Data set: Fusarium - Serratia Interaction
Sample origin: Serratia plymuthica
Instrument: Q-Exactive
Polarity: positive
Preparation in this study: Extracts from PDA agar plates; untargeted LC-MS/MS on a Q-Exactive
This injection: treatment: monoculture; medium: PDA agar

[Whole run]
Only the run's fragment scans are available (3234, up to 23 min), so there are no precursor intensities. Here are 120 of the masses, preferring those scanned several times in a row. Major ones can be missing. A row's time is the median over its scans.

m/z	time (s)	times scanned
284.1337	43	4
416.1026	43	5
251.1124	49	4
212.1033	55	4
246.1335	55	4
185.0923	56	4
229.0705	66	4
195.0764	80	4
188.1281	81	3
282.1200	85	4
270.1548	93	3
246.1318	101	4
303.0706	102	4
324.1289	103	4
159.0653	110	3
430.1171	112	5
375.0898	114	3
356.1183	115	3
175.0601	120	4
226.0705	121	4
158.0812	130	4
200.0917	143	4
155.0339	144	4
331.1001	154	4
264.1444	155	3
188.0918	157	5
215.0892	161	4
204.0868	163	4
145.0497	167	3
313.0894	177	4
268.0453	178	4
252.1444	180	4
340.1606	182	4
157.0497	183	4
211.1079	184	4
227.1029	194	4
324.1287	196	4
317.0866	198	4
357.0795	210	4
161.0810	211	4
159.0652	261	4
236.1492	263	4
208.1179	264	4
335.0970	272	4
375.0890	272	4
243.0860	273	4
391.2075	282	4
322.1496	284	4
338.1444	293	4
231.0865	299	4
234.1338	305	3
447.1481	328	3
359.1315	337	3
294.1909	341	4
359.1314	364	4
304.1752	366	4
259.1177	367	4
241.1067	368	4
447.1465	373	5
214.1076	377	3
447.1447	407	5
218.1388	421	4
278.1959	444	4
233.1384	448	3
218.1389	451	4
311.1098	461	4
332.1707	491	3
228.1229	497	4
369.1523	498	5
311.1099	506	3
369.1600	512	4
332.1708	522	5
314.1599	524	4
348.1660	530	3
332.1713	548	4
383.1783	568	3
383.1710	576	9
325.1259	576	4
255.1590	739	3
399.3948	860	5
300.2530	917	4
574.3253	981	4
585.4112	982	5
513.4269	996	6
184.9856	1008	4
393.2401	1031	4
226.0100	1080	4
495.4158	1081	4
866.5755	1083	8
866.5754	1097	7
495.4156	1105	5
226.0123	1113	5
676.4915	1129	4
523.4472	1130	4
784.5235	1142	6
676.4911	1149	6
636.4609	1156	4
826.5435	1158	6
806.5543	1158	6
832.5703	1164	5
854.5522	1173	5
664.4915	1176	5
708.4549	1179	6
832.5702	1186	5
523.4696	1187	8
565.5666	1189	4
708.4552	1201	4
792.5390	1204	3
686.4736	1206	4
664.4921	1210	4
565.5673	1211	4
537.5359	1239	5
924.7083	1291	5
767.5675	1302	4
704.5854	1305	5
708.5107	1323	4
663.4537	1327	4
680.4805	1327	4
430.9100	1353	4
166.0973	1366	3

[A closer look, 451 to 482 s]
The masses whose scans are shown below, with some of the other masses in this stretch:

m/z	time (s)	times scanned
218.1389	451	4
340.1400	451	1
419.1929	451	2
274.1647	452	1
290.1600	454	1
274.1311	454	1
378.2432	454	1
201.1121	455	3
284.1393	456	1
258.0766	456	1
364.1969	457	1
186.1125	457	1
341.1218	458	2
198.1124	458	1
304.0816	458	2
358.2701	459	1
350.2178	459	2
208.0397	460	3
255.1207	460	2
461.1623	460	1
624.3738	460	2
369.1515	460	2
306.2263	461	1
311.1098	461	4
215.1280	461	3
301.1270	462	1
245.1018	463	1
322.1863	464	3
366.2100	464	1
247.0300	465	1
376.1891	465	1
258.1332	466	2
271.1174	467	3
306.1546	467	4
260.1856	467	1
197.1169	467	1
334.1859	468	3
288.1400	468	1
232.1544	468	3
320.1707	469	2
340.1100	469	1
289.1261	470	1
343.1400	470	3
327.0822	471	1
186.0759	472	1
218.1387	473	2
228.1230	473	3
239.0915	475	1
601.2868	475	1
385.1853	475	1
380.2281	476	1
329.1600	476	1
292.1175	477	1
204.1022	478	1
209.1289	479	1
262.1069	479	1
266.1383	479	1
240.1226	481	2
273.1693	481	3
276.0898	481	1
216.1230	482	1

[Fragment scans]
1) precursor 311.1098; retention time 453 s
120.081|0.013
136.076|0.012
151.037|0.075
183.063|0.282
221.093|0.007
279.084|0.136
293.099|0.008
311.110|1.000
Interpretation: Precursor loses CH4O to 279.084. Ion C13H20NaO7+, likely [M+Na]+ of C13H20O7; structure open.

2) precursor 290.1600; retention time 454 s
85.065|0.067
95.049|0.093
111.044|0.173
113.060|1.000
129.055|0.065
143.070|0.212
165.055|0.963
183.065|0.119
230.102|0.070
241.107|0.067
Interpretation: Tentative composition C13H24NO6+.

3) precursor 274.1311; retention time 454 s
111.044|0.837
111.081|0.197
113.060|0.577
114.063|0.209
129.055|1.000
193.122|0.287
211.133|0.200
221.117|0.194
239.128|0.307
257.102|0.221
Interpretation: Fragments with one fitting formula: 113.060 C6H9O2+, 111.081 C7H11O+, 111.044 C6H7O2+.

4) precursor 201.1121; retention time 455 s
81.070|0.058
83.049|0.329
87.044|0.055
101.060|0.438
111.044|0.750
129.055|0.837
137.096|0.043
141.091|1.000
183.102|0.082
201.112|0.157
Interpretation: Assigned ions: 141.091 C8H13O2+, 129.055 C6H9O3+, 111.044 C6H7O2+. Ion formula C10H17O4+; adduct and structure open.

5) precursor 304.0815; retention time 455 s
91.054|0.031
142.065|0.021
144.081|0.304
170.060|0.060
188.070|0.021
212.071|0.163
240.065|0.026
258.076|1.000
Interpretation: Ion C15H14NO6+, likely [M+H]+ of C15H13NO6; structure open.

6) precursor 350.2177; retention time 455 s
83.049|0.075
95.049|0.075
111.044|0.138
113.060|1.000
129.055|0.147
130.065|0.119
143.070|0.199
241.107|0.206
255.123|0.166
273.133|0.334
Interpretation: Assigned product ions: 273.133 C13H21O6+, 113.060 C6H9O2+. Ion C16H32NO7+, likely [M+NH4]+ of C16H28O7; structure open.

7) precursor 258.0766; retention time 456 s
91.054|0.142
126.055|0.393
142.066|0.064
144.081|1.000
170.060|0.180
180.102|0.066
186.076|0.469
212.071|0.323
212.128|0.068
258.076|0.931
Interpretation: Ion formula C14H12NO4+; adduct and structure open.

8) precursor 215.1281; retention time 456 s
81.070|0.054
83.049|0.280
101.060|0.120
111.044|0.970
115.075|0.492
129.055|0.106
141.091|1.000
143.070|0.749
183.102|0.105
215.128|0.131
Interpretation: Ion formula C11H19O4+; adduct and structure open.

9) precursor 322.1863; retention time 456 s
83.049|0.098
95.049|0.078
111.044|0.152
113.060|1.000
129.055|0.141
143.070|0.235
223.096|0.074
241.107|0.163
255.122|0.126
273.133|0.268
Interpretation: Peaks explained: 273.133 C13H21O6+, 241.107 C12H17O5+, 143.070 C7H11O3+, 129.055 C6H9O3+, 113.060 C6H9O2+, 111.044 C6H7O2+. Ion C14H28NO7+, likely [M+NH4]+ of C14H24O7; structure open.

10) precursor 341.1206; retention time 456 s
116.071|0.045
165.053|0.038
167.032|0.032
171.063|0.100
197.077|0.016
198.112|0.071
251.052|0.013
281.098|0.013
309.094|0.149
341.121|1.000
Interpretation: Ion formula C14H22NaO8+; adduct and structure open.

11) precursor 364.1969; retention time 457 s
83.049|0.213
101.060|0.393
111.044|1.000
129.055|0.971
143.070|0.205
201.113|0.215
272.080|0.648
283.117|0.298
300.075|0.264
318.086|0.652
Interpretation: Ion C16H30NO8+, likely [M+NH4]+ of C16H26O8; structure open.

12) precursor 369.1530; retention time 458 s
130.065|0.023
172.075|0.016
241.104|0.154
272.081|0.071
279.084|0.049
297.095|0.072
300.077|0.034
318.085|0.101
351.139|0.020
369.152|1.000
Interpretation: Elutes with scan 11, and together they fit one molecule, C16H26O8, as [M+NH4]+ there and [M+Na]+ here. So this ion is probably C16H26NaO8+.

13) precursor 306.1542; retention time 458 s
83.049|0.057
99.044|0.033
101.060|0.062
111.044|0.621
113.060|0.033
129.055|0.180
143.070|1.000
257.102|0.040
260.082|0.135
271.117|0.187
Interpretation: Ion C13H24NO7+, likely [M+NH4]+ of C13H20O7; structure open.

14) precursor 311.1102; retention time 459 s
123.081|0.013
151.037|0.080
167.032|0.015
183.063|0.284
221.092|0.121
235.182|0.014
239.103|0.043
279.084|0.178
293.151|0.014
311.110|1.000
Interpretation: Precursor loses CH4O to 279.084. Ion C13H20NaO7+, likely [M+Na]+ of C13H20O7; structure open.

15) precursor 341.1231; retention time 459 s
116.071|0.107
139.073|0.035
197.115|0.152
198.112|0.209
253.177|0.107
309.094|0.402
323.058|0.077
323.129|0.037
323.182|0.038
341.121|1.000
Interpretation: Fragments with one fitting formula: 116.071 C5H10NO2+.

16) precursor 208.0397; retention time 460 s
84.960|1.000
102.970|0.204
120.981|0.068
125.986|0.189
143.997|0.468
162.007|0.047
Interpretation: Likely calcium adduct ion: CaC7H10N3O2+.

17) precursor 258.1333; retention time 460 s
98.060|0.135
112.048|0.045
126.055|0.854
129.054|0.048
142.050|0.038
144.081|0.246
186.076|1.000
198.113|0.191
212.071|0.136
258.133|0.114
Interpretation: Precursor loses C2H4O2 to 198.113. Tentative composition C12H20NO5+. Another ion of the same compound would help confirm this.

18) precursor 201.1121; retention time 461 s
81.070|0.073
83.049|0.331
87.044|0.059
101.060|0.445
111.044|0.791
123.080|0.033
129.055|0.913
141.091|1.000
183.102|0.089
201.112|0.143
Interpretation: Fragment formulas: 141.091 C8H13O2+, 129.055 C6H9O3+, 111.044 C6H7O2+, 101.060 C5H9O2+. Ion formula C10H17O4+; adduct and structure open.

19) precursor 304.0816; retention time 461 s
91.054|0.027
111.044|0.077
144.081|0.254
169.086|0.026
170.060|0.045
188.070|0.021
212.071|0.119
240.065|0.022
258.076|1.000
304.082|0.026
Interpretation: Ion C15H14NO6+, likely [M+H]+ of C15H13NO6; structure open.

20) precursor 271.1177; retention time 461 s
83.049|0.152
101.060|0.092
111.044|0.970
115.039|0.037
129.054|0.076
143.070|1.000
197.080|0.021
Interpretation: Peaks explained: 143.070 C7H11O3+, 129.054 C6H9O3+, 111.044 C6H7O2+, 101.060 C5H9O2+, 83.049 C5H7O+. Tentative composition C13H19O6+.

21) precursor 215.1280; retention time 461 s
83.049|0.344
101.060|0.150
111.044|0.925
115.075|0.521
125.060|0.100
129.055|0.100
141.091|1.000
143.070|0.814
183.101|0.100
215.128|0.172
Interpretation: Ion formula C11H19O4+; adduct and structure open.

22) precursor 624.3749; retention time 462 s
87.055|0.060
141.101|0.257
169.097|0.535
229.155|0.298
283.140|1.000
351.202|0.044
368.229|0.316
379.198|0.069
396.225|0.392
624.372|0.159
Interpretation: Tentative composition C32H51N5NaO6+.

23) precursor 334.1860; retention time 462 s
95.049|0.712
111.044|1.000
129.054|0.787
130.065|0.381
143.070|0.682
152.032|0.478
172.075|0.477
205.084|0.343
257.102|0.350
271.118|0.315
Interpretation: Ion formula C15H28NO7+; adduct and structure open.

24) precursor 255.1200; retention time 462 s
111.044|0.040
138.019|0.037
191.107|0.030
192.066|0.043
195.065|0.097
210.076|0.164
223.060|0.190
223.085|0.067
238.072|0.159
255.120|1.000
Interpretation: Tentative composition C11H20NaO5+. Another ion of the same compound would help confirm this.

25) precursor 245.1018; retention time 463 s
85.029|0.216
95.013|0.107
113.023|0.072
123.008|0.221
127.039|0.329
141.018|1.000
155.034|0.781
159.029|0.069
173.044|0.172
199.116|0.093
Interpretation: Assigned ions: 155.034 C7H7O4+, 141.018 C6H5O4+, 127.039 C6H7O3+. Ion C11H17O6+, likely [M+H]+ of C11H16O6; structure open.

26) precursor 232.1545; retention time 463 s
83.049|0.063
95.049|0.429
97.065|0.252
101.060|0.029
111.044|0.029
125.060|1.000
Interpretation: Fragment formulas: 125.060 C7H9O2+, 97.065 C6H9O+, 95.049 C6H7O+, 83.049 C5H7O+. Ion formula C11H22NO4+; adduct and structure open.

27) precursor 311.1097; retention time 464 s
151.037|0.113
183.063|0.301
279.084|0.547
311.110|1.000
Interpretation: Precursor loses CH4O to 279.084. Ion C13H20NaO7+, likely [M+Na]+ of C13H20O7; structure open. A better scan would help confirm this.

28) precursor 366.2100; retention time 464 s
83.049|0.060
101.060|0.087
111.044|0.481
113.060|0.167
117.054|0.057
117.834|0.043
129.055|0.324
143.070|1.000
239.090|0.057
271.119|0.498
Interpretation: Tentative composition C16H32NO8+.

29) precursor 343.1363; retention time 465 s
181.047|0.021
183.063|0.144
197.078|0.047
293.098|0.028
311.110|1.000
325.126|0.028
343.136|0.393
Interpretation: Assigned ions: 311.110 C13H20NaO7+, 197.078 C8H14NaO4+, 183.063 C7H12NaO4+. Ion C14H24NaO8+, likely [M+Na]+ of C14H24O8; structure open.

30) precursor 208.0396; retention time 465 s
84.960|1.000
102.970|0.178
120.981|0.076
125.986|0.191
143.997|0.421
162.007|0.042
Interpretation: Likely calcium adduct ion: CaC7H10N3O2+.

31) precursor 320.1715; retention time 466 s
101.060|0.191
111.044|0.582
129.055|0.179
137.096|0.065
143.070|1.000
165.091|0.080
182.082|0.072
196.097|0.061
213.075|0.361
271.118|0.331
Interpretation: Tentatively 6-O-(6-methoxy-6-oxohexanoyl) 1-O-methyl hexanedioate, COC(=O)CCCCC(=O)OC(=O)CCCCC(=O)OC (C14H22O7, [M+NH4]+).
Possible structures for C14H22O7 [M+NH4]+ (probability):
  6-O-(6-methoxy-6-oxohexanoyl) 1-O-methyl hexanedioate, COC(=O)CCCCC(=O)OC(=O)CCCCC(=O)OC (58%)
  7-(6-carboxyhexanoyloxy)-7-oxoheptanoic acid, O=C(O)CCCCCC(=O)OC(=O)CCCCCC(=O)O (4%)
  none of these (38%)

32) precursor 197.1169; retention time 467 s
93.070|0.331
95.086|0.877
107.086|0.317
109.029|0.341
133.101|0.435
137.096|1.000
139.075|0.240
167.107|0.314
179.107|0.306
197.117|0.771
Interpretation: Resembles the [M+H-H2O]+ spectrum of Dihydrojasmonic Acid (CCCCCC1C(=O)CCC1CC(=O)O, m/z 195.1380); the precursor differs by +O -CH2. Ion formula C11H17O3+. Treat the relationship as a lead only.

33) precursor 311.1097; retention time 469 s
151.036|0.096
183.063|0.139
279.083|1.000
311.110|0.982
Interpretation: Precursor loses CH4O to 279.083. Ion C13H20NaO7+, likely [M+Na]+ of C13H20O7; structure open. A better scan would help confirm this.

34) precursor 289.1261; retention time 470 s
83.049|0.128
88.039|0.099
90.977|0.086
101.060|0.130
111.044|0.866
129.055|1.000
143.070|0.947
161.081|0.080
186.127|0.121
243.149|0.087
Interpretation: Fragments with one fitting formula: 88.039 C3H6NO2+, 83.049 C5H7O+. Candidate ion formulas, none certain: C11H22NaO7+, score 0.19.

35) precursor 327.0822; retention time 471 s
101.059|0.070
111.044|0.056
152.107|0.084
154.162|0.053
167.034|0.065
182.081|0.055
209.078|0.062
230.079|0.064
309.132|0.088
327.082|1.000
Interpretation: Tentative composition C16H16NaO6+. Another ion of the same compound would help confirm this.

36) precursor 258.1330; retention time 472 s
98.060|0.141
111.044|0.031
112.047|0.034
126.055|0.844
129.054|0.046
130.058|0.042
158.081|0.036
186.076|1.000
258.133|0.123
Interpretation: Candidate ion formulas, none certain: C12H20NO5+, score 0.67.

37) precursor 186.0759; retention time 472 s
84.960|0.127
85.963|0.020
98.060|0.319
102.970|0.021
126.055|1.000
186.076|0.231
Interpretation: Ion formula C8H12NO4+; adduct and structure open.
Possible structures for C8H13NO5 [M+H-H2O]+ (probability):
  2-(2-oxopropylamino)pentanedioic acid, CC(=O)CNC(CCC(=O)O)C(=O)O (25%)
  none of these (75%)

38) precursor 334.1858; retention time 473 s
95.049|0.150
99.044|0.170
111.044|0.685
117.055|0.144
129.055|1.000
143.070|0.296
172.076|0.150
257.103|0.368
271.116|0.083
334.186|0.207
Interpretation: Ion C15H28NO7+, likely [M+NH4]+ of C15H24O7; structure open.

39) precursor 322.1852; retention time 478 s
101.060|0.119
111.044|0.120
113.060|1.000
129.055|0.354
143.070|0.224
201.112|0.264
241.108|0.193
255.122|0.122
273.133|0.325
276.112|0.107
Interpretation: Ion C14H28NO7+, likely [M+NH4]+ of C14H24O7; structure open.

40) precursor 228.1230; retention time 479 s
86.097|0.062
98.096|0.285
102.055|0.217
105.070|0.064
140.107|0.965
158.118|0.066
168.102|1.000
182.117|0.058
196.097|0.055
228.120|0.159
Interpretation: Ion formula C11H18NO4+; adduct and structure open. Class: Carboxylic acids and derivatives.

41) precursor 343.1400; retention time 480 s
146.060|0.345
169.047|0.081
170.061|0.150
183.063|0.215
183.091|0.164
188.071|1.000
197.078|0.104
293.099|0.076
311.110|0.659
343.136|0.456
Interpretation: [M+H]+ of C17H18N4O4; a weak lead is O=C(O)C(Cc1cnc[nH]1)NC(Cc1c[nH]c2ccccc12)C(=O)O or something close to it. Class: Carboxylic acids and derivatives.
Possible structures for C17H18N4O4 [M+H]+ (probability):
  O=C(O)C(Cc1cnc[nH]1)NC(Cc1c[nH]c2ccccc12)C(=O)O (37%)
  none of these (63%)

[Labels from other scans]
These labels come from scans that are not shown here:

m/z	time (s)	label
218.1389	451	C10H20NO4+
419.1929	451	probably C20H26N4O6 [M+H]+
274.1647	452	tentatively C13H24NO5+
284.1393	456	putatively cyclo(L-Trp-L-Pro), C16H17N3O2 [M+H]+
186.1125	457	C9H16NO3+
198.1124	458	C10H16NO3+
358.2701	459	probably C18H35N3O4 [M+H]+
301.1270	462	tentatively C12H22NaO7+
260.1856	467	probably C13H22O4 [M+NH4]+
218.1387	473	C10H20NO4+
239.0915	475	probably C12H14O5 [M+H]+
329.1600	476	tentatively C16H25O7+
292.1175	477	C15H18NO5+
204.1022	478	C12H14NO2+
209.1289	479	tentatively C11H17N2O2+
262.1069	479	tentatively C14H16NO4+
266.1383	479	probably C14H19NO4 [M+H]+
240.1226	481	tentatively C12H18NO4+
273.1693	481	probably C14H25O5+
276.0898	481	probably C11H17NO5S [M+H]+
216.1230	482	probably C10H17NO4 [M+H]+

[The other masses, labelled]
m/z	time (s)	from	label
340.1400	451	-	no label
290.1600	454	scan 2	tentatively C13H24NO6+
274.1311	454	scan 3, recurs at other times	no label (perhaps background, or a peak's tail)
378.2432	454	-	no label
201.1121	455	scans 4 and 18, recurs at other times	C10H17O4+ (perhaps background, or a peak's tail)
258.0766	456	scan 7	C14H12NO4+
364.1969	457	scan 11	probably C16H26O8 [M+NH4]+
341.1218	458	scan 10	C14H22NaO8+
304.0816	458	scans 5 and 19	probably C15H13NO6 [M+H]+
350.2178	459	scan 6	probably C16H28O7 [M+NH4]+
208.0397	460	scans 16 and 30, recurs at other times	probably a calcium adduct ion (perhaps background, or a peak's tail)
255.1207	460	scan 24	tentatively C11H20NaO5+
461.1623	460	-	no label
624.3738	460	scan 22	tentatively C32H51N5NaO6+
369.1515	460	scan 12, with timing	probably [M+Na]+ of the molecule that gives 364.1969 (C16H26O8)
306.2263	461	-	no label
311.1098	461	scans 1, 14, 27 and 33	probably C13H20O7 [M+Na]+
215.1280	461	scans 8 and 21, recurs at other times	C11H19O4+ (perhaps background, or a peak's tail)
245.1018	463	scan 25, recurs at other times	probably C11H16O6 [M+H]+ (perhaps background, or a peak's tail)
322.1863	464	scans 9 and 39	probably C14H24O7 [M+NH4]+
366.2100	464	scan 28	tentatively C16H32NO8+
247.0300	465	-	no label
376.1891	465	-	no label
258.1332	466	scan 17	tentatively C12H20NO5+
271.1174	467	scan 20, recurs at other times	tentatively C13H19O6+ (perhaps background, or a peak's tail)
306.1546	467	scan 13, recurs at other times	probably C13H20O7 [M+NH4]+ (perhaps background, or a peak's tail)
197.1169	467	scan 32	C11H17O3+
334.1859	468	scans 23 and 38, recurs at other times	probably C15H24O7 [M+NH4]+ (perhaps background, or a peak's tail)
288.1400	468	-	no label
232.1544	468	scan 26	C11H22NO4+
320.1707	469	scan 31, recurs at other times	tentatively 6-O-(6-methoxy-6-oxohexanoyl) 1-O-methyl hexanedioate, C14H22O7 [M+NH4]+ (perhaps background, or a peak's tail)
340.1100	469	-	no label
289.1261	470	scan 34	no label
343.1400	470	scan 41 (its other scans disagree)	tentatively O=C(O)C(Cc1cnc[nH]1)NC(Cc1c[nH]c2ccccc12)C(=O)O or an isomer, C17H18N4O4 [M+H]+
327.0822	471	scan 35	tentatively C16H16NaO6+
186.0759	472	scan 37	C8H12NO4+
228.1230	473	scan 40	C11H18NO4+
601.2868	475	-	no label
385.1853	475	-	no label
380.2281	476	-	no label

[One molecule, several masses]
- At 457 s, 2 masses probably come from one molecule, C16H26O8: 364.1969 [M+NH4]+ and 369.1515 [M+Na]+.